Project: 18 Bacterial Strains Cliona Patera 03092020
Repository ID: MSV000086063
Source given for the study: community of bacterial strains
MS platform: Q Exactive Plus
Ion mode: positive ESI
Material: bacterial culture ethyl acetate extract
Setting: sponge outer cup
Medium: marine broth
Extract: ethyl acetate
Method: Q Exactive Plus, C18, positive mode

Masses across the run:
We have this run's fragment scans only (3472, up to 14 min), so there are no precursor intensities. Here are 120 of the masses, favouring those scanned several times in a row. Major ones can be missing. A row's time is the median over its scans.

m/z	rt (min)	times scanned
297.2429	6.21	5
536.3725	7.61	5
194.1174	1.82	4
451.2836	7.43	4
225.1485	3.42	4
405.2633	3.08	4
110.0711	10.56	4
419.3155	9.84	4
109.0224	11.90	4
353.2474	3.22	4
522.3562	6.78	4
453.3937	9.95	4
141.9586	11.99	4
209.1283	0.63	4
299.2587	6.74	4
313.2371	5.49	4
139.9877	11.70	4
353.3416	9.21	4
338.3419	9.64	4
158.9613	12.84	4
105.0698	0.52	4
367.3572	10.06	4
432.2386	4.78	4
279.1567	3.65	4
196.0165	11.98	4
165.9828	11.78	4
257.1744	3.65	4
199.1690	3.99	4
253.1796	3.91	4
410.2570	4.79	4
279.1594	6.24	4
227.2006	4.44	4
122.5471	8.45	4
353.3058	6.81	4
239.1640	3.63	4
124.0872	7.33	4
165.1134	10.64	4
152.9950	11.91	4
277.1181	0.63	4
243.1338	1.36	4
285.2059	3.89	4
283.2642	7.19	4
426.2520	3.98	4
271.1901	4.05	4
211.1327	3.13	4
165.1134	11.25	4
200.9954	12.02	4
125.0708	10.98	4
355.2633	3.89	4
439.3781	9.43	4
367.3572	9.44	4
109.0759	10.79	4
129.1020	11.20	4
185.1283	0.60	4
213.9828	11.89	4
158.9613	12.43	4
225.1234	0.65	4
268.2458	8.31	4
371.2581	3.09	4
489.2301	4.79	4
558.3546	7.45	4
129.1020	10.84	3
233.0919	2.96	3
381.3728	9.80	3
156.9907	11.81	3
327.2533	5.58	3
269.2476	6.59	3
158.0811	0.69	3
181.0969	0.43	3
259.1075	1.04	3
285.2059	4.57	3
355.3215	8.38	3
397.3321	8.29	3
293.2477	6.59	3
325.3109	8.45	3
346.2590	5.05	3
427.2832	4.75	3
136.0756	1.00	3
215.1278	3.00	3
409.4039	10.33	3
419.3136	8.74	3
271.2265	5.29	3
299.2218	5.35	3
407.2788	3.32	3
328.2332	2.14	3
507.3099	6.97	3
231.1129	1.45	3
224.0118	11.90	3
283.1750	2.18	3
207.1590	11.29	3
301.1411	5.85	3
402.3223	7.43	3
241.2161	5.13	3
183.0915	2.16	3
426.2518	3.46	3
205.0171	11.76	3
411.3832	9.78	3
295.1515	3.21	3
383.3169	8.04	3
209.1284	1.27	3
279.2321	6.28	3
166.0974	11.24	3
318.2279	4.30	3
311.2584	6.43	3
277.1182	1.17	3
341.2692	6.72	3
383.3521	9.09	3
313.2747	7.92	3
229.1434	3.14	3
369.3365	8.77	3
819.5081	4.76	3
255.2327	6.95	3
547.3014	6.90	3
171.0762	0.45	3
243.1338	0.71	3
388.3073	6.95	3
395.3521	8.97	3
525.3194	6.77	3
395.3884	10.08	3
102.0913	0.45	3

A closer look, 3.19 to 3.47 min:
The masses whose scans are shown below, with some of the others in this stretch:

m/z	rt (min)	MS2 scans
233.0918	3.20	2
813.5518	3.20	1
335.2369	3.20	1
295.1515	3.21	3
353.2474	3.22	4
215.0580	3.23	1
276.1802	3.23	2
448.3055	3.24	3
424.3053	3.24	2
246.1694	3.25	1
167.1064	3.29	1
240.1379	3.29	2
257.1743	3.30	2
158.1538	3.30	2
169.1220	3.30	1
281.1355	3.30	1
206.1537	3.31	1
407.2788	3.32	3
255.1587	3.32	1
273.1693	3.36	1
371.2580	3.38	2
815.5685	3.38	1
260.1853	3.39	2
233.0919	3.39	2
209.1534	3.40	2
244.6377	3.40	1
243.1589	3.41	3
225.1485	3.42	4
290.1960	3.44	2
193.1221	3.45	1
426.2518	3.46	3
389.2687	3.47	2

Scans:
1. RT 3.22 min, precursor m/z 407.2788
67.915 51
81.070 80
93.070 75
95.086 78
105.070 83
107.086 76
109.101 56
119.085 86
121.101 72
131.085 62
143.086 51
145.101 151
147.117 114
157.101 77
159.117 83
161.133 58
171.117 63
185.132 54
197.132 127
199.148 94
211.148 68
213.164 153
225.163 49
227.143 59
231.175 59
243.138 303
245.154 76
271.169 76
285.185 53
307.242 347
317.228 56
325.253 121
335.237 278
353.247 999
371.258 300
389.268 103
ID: C24H38O5, seen as [M+H]+. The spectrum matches 3-alpha-7-beta-12-keto, CC(CCC(=O)O)C1CCC2C3C(O)CC4CC(O)CCC4(C)C3CC(=O)C12C (MSI level 2). Class: Lipids and lipid-like molecules / Steroids and steroid derivatives.
Peaks:
  81.070 = C6H9+
  93.070 = C7H9+
  95.086 = C7H11+
  105.070 = C8H9+
  107.086 = C8H11+
  109.101 = C8H13+
  119.085 = C9H11+
  131.085 = C10H11+
  143.086 = C11H11+
  145.101 = C11H13+
  147.117 = C11H15+
  157.101 = C12H13+
  159.117 = C12H15+
  161.133 = C12H17+
  171.117 = C13H15+
  185.132 = C14H17+
  197.132 = C15H17+
  199.148 = C15H19+
  211.148 = C16H19+
  213.164 = C16H21+
  231.175 = C16H23O+
  245.154 = C16H21O2+
  307.242 = C23H31+
  325.253 = C23H33O+
  335.237 = C24H31O+
  353.247 = C24H33O2+
  371.258 = C24H35O3+
  389.268 = C24H37O4+

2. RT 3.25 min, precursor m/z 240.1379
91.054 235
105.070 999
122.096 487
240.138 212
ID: Ion formula C16H18NO+; adduct and structure open. Estimated probability 1.00. Class: Benzene and substituted derivatives.
Peaks:
  91.054 = C7H7+
  105.070 = C8H9+
  122.096 = C8H12N+
  240.138 = C16H18NO+ (precursor)

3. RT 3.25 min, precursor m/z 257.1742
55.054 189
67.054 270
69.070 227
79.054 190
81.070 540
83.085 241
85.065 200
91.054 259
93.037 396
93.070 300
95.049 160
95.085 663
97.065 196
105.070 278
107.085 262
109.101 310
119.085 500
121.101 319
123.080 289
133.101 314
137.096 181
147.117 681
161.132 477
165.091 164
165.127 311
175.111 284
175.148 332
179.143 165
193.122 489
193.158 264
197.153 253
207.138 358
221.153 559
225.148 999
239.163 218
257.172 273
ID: Ion C14H25O4+, likely [M+H]+ of C14H24O4; structure open. Estimated probability 0.87.
Peaks:
  55.054 = C4H7+
  67.054 = C5H7+
  69.070 = C5H9+
  79.054 = C6H7+
  81.070 = C6H9+
  83.085 = C6H11+
  85.065 = C5H9O+
  91.054 = C7H7+
  93.070 = C7H9+
  95.049 = C6H7O+
  95.085 = C7H11+
  97.065 = C6H9O+
  105.070 = C8H9+
  107.085 = C8H11+
  109.101 = C8H13+
  119.085 = C9H11+
  123.080 = C8H11O+
  133.101 = C10H13+
  137.096 = C9H13O+
  147.117 = C11H15+
  161.132 = C12H17+
  165.127 = C11H17O+
  175.111 = C12H15O+
  175.148 = C13H19+
  179.143 = C12H19O+
  193.122 = C12H17O2+
  193.158 = C13H21O+
  197.153 = C12H21O2+
  207.138 = C13H19O2+
  221.153 = C14H21O2+
  225.148 = C13H21O3+
  257.172 = C14H25O4+ (precursor)

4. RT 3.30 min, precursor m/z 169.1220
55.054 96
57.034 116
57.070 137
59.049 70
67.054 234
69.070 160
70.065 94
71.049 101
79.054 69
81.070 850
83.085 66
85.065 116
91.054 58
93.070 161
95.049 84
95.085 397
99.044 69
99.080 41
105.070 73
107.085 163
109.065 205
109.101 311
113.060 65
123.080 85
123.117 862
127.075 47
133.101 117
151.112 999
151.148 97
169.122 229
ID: Ion formula C10H17O2+; adduct and structure open. Estimated probability 1.00.
Peaks:
  55.054 = C4H7+
  57.034 = C3H5O+
  57.070 = C4H9+
  59.049 = C3H7O+
  67.054 = C5H7+
  69.070 = C5H9+
  71.049 = C4H7O+
  79.054 = C6H7+
  81.070 = C6H9+
  83.085 = C6H11+
  85.065 = C5H9O+
  91.054 = C7H7+
  93.070 = C7H9+
  95.049 = C6H7O+
  95.085 = C7H11+
  99.044 = C5H7O2+
  99.080 = C6H11O+
  105.070 = C8H9+
  107.085 = C8H11+
  109.065 = C7H9O+
  109.101 = C8H13+
  113.060 = C6H9O2+
  123.080 = C8H11O+
  123.117 = C9H15+
  127.075 = C7H11O2+
  133.101 = C10H13+
  151.112 = C10H15O+
  169.122 = C10H17O2+ (precursor)

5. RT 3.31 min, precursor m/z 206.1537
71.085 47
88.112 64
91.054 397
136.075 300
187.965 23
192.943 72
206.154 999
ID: Ion C13H20NO+, likely [M+H]+ of C13H19NO; structure open. Estimated probability 0.97. Class: Benzene and substituted derivatives.
Ranked candidates for C13H19NO [M+H]+:
  N-pentyl-2-phenylacetamide, CCCCCNC(=O)Cc1ccccc1, p=0.09
  N-(2-methylbutyl)-2-phenylacetamide, CCC(C)CNC(=O)Cc1ccccc1, p=0.07
  not listed, p=0.84
Peaks:
  71.085 = C5H11+
  88.112 = C5H14N+
  91.054 = C7H7+
  136.075 = C8H10NO+
  206.154 = C13H20NO+ (precursor)

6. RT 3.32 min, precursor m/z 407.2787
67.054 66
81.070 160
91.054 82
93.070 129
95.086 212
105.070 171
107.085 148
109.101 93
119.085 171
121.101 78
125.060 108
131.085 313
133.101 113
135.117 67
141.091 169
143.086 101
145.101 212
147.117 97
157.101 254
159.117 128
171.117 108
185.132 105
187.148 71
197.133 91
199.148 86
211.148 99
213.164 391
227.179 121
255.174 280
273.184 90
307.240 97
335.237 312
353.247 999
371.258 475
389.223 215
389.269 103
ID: Ion C24H39O5+, likely [M+H]+ of C24H38O5; structure open. Estimated probability 0.88. Class: Steroids and steroid derivatives.
Ranked candidates for C24H38O5 [M+H]+:
  CC(CCC(=O)O)C1CCC2C3C(=CC(O)C12C)C1(C)CCC(O)CC1CC3O, p=0.10
  3alpha,12beta-Dihydroxy-11-oxo-5beta-cholan-24-oic Acid, CC(CCC(=O)O)C1CCC2C3CCC4CC(O)CCC4(C)C3C(=O)C(O)C12C, p=0.06
  CC(CCC(=O)O)C1CCC2C3C(O)CC4CC(O)CCC4(C)C3C(=O)CC12C, p=0.03
  not listed, p=0.81
Peaks:
  67.054 = C5H7+
  81.070 = C6H9+
  91.054 = C7H7+
  93.070 = C7H9+
  95.086 = C7H11+
  105.070 = C8H9+
  107.085 = C8H11+
  109.101 = C8H13+
  119.085 = C9H11+
  125.060 = C7H9O2+
  131.085 = C10H11+
  133.101 = C10H13+
  135.117 = C10H15+
  141.091 = C8H13O2+
  143.086 = C11H11+
  145.101 = C11H13+
  147.117 = C11H15+
  157.101 = C12H13+
  159.117 = C12H15+
  171.117 = C13H15+
  185.132 = C14H17+
  187.148 = C14H19+
  197.133 = C15H17+
  199.148 = C15H19+
  211.148 = C16H19+
  213.164 = C16H21+
  227.179 = C17H23+
  273.184 = C18H25O2+
  307.240 = C23H31+
  335.237 = C24H31O+
  353.247 = C24H33O2+
  371.258 = C24H35O3+
  389.269 = C24H37O4+

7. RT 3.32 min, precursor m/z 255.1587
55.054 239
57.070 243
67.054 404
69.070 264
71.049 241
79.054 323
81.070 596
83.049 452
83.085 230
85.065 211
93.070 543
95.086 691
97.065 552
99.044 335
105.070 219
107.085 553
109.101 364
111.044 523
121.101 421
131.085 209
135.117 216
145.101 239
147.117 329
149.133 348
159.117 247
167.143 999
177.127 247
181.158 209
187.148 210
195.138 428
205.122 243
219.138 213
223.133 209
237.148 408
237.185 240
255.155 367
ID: Ion formula C14H23O4+; adduct and structure open. Estimated probability 0.90.
Peaks:
  55.054 = C4H7+
  57.070 = C4H9+
  67.054 = C5H7+
  69.070 = C5H9+
  71.049 = C4H7O+
  79.054 = C6H7+
  81.070 = C6H9+
  83.049 = C5H7O+
  83.085 = C6H11+
  85.065 = C5H9O+
  93.070 = C7H9+
  95.086 = C7H11+
  97.065 = C6H9O+
  99.044 = C5H7O2+
  105.070 = C8H9+
  107.085 = C8H11+
  109.101 = C8H13+
  111.044 = C6H7O2+
  131.085 = C10H11+
  135.117 = C10H15+
  145.101 = C11H13+
  147.117 = C11H15+
  149.133 = C11H17+
  159.117 = C12H15+
  167.143 = C11H19O+
  177.127 = C12H17O+
  181.158 = C12H21O+
  195.138 = C12H19O2+
  205.122 = C13H17O2+
  219.138 = C14H19O2+
  223.133 = C13H19O3+
  237.148 = C14H21O3+

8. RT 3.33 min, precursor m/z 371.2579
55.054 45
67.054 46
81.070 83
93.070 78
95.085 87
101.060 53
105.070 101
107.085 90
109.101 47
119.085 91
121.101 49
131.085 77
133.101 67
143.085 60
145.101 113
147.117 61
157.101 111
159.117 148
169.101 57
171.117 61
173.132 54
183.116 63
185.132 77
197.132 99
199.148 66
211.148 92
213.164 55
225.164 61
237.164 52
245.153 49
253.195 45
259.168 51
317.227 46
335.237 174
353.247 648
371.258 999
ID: Comes out with scan 1, and the two masses fit one molecule, C24H38O5, as [M+H]+ there and [M+H-2H2O]+ here. The ion is then C24H35O3+.
Peaks:
  55.054 = C4H7+
  67.054 = C5H7+
  81.070 = C6H9+
  93.070 = C7H9+
  95.085 = C7H11+
  101.060 = C5H9O2+
  105.070 = C8H9+
  107.085 = C8H11+
  109.101 = C8H13+
  119.085 = C9H11+
  131.085 = C10H11+
  133.101 = C10H13+
  143.085 = C11H11+
  145.101 = C11H13+
  147.117 = C11H15+
  157.101 = C12H13+
  159.117 = C12H15+
  169.101 = C13H13+
  171.117 = C13H15+
  173.132 = C13H17+
  183.116 = C14H15+
  185.132 = C14H17+
  197.132 = C15H17+
  199.148 = C15H19+
  211.148 = C16H19+
  213.164 = C16H21+
  225.164 = C17H21+
  237.164 = C18H21+
  245.153 = C16H21O2+
  253.195 = C19H25+
  259.168 = C17H23O2+
  317.227 = C24H29+
  335.237 = C24H31O+
  353.247 = C24H33O2+
  371.258 = C24H35O3+ (precursor)

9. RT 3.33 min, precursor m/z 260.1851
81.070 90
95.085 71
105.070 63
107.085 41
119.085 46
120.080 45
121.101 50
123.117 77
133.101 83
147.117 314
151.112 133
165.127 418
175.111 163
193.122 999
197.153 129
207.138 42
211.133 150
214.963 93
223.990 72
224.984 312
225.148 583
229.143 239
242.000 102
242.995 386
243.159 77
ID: Ion formula C13H26NO4+; adduct and structure open. Estimated probability 0.99.
Peaks:
  81.070 = C6H9+
  95.085 = C7H11+
  105.070 = C8H9+
  107.085 = C8H11+
  119.085 = C9H11+
  123.117 = C9H15+
  133.101 = C10H13+
  147.117 = C11H15+
  151.112 = C10H15O+
  165.127 = C11H17O+
  175.111 = C12H15O+
  193.122 = C12H17O2+
  197.153 = C12H21O2+
  207.138 = C13H19O2+
  211.133 = C12H19O3+
  225.148 = C13H21O3+
  229.143 = C12H21O4+
  243.159 = C13H23O4+

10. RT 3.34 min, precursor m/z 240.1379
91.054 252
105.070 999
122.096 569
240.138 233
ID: Ion formula C16H18NO+; adduct and structure open. Estimated probability 1.00.
Peaks:
  91.054 = C7H7+
  105.070 = C8H9+
  122.096 = C8H12N+
  240.138 = C16H18NO+ (precursor)

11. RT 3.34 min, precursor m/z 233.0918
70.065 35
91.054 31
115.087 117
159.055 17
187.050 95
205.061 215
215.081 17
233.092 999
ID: [M+H]+ of C12H12N2O3: nalidixic acid, CCn1cc(C(=O)O)c(=O)c2ccc(C)nc21, or an isomer much like it. Estimated probability 0.96. Class: Diazanaphthalenes.
Ranked candidates for C12H12N2O3 [M+H]+:
  nalidixic acid, CCn1cc(C(=O)O)c(=O)c2ccc(C)nc21, p=0.43
  1-ethyl-7-methyl-4-oxo-1,8-naphthyridine-2-carboxylic acid, CCn1c(C(=O)O)cc(=O)c2ccc(C)nc21, p=0.06
  not listed, p=0.51
Peaks:
  70.065 = C4H8N+
  91.054 = C7H7+
  159.055 = C9H7N2O+
  187.050 = C10H7N2O2+
  205.061 = C10H9N2O3+
  215.081 = C12H11N2O2+
  233.092 = C12H13N2O3+ (precursor)

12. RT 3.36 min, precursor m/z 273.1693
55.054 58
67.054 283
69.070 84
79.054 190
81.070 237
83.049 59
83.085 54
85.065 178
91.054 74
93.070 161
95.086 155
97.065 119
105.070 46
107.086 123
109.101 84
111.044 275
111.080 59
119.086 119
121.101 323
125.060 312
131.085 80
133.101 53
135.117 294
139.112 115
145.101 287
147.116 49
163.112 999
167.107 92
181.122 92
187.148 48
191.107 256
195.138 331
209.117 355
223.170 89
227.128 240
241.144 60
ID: Ion C14H25O5+, likely [M+H]+ of C14H24O5; structure open. Estimated probability 0.94.
Peaks:
  55.054 = C4H7+
  67.054 = C5H7+
  69.070 = C5H9+
  79.054 = C6H7+
  81.070 = C6H9+
  83.049 = C5H7O+
  83.085 = C6H11+
  85.065 = C5H9O+
  91.054 = C7H7+
  93.070 = C7H9+
  95.086 = C7H11+
  97.065 = C6H9O+
  105.070 = C8H9+
  107.086 = C8H11+
  109.101 = C8H13+
  111.044 = C6H7O2+
  111.080 = C7H11O+
  119.086 = C9H11+
  125.060 = C7H9O2+
  131.085 = C10H11+
  133.101 = C10H13+
  135.117 = C10H15+
  139.112 = C9H15O+
  145.101 = C11H13+
  147.116 = C11H15+
  163.112 = C11H15O+
  167.107 = C10H15O2+
  181.122 = C11H17O2+
  191.107 = C12H15O2+
  195.138 = C12H19O2+
  209.117 = C12H17O3+
  227.128 = C12H19O4+
  241.144 = C13H21O4+

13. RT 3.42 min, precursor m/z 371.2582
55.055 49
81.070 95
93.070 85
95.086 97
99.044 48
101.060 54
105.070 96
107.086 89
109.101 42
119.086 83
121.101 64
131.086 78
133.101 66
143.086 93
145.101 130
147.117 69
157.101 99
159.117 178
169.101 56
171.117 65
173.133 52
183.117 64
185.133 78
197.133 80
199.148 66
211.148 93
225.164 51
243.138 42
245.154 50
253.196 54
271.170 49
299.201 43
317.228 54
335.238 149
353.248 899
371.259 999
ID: This mass peaks at the same time as that of scan 1, and the two masses fit one molecule, C24H38O5, as [M+H]+ there and [M+H-2H2O]+ here. The ion is then C24H35O3+.
Peaks:
  55.055 = C4H7+
  81.070 = C6H9+
  93.070 = C7H9+
  95.086 = C7H11+
  99.044 = C5H7O2+
  101.060 = C5H9O2+
  105.070 = C8H9+
  107.086 = C8H11+
  109.101 = C8H13+
  119.086 = C9H11+
  131.086 = C10H11+
  133.101 = C10H13+
  143.086 = C11H11+
  145.101 = C11H13+
  147.117 = C11H15+
  157.101 = C12H13+
  159.117 = C12H15+
  169.101 = C13H13+
  171.117 = C13H15+
  173.133 = C13H17+
  183.117 = C14H15+
  185.133 = C14H17+
  197.133 = C15H17+
  199.148 = C15H19+
  211.148 = C16H19+
  225.164 = C17H21+
  243.138 = C16H19O2+
  245.154 = C16H21O2+
  253.196 = C19H25+
  271.170 = C18H23O2+
  299.201 = C20H27O2+
  317.228 = C24H29+
  335.238 = C24H31O+
  353.248 = C24H33O2+
  371.259 = C24H35O3+ (precursor)

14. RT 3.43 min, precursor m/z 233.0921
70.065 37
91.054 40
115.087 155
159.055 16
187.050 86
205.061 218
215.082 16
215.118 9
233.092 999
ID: [M+H]+ of C12H12N2O3: nalidixic acid, CCn1cc(C(=O)O)c(=O)c2ccc(C)nc21, or an isomer much like it. Estimated probability 0.96. Class: Diazanaphthalenes.
Ranked candidates for C12H12N2O3 [M+H]+:
  nalidixic acid, CCn1cc(C(=O)O)c(=O)c2ccc(C)nc21, p=0.43
  1-ethyl-7-methyl-4-oxo-1,8-naphthyridine-2-carboxylic acid, CCn1c(C(=O)O)cc(=O)c2ccc(C)nc21, p=0.06
  not listed, p=0.51
Peaks:
  70.065 = C4H8N+
  91.054 = C7H7+
  159.055 = C9H7N2O+
  187.050 = C10H7N2O2+
  205.061 = C10H9N2O3+
  215.082 = C12H11N2O2+
  233.092 = C12H13N2O3+ (precursor)

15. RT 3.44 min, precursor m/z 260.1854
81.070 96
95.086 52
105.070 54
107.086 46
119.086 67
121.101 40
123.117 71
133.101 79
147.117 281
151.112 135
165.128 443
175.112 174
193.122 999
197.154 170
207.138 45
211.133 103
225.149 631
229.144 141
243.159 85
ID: Level 3: related to the [M+H]+ ion of a known compound, NC(CCCCCC(=O)O)CCCCC(=O)O, with +CH2 (+14.0157 Da). (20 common, 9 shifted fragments) Ion C13H26NO4+, neutral C13H25NO4. The scaffold is a hypothesis.
Peaks:
  81.070 = C6H9+
  95.086 = C7H11+
  105.070 = C8H9+
  107.086 = C8H11+
  119.086 = C9H11+
  123.117 = C9H15+
  133.101 = C10H13+
  147.117 = C11H15+
  151.112 = C10H15O+
  165.128 = C11H17O+
  175.112 = C12H15O+
  193.122 = C12H17O2+
  207.138 = C13H19O2+
  211.133 = C12H19O3+
  225.149 = C13H21O3+
  229.144 = C12H21O4+
  243.159 = C13H23O4+

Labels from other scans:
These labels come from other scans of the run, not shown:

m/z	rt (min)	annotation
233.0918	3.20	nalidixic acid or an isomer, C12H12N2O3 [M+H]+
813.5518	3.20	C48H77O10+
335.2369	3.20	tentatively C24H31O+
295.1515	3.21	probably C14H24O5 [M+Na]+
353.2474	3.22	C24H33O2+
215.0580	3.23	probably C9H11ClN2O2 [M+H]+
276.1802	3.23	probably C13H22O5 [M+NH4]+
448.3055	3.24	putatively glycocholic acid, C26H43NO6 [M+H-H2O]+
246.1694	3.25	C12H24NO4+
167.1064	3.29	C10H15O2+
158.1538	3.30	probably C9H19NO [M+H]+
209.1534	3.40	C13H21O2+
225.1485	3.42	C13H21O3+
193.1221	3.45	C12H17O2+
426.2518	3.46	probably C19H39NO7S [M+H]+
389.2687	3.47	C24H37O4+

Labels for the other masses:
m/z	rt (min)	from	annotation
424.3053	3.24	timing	probably [M+NH4]+ of the molecule that gives 407.2788 (putatively 3-alpha-7-beta-12-keto)
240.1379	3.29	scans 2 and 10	C16H18NO+
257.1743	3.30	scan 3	probably C14H24O4 [M+H]+
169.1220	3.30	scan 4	C10H17O2+
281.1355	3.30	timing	probably [M+Na]+ of the molecule that gives 276.1802 (C13H22O5)
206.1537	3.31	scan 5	probably C13H19NO [M+H]+
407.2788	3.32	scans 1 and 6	putatively 3-alpha-7-beta-12-keto, C24H38O5 [M+H]+
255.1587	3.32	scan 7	C14H23O4+
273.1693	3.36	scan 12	probably C14H24O5 [M+H]+
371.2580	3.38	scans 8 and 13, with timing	probably [M+H-2H2O]+ of the molecule that gives 407.2788 (putatively 3-alpha-7-beta-12-keto)
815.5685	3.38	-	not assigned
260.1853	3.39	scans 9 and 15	probably C13H25NO4 [M+H]+
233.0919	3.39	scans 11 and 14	nalidixic acid or an isomer, C12H12N2O3 [M+H]+
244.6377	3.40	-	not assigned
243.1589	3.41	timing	probably [M+H-NH3]+ of the molecule that gives 260.1853 (C13H25NO4)
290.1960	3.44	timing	probably [M+NH4]+ of the molecule that gives 273.1693 (C14H24O5)

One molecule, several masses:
- At 3.23 min, 2 masses probably come from one molecule, C13H22O5: 276.1802 [M+NH4]+ and 281.1355 [M+Na]+.
- At 3.32 min, 3 masses probably come from one molecule, putatively 3-alpha-7-beta-12-keto (C24H38O5): 407.2788 [M+H]+, 424.3053 [M+NH4]+ and 371.2580 [M+H-2H2O]+.
- At 3.36 min, 2 masses probably come from one molecule, C14H24O5: 273.1693 [M+H]+ and 290.1960 [M+NH4]+.
- At 3.39 min, 2 masses probably come from one molecule, C13H25NO4: 260.1853 [M+H]+ and 243.1589 [M+H-NH3]+.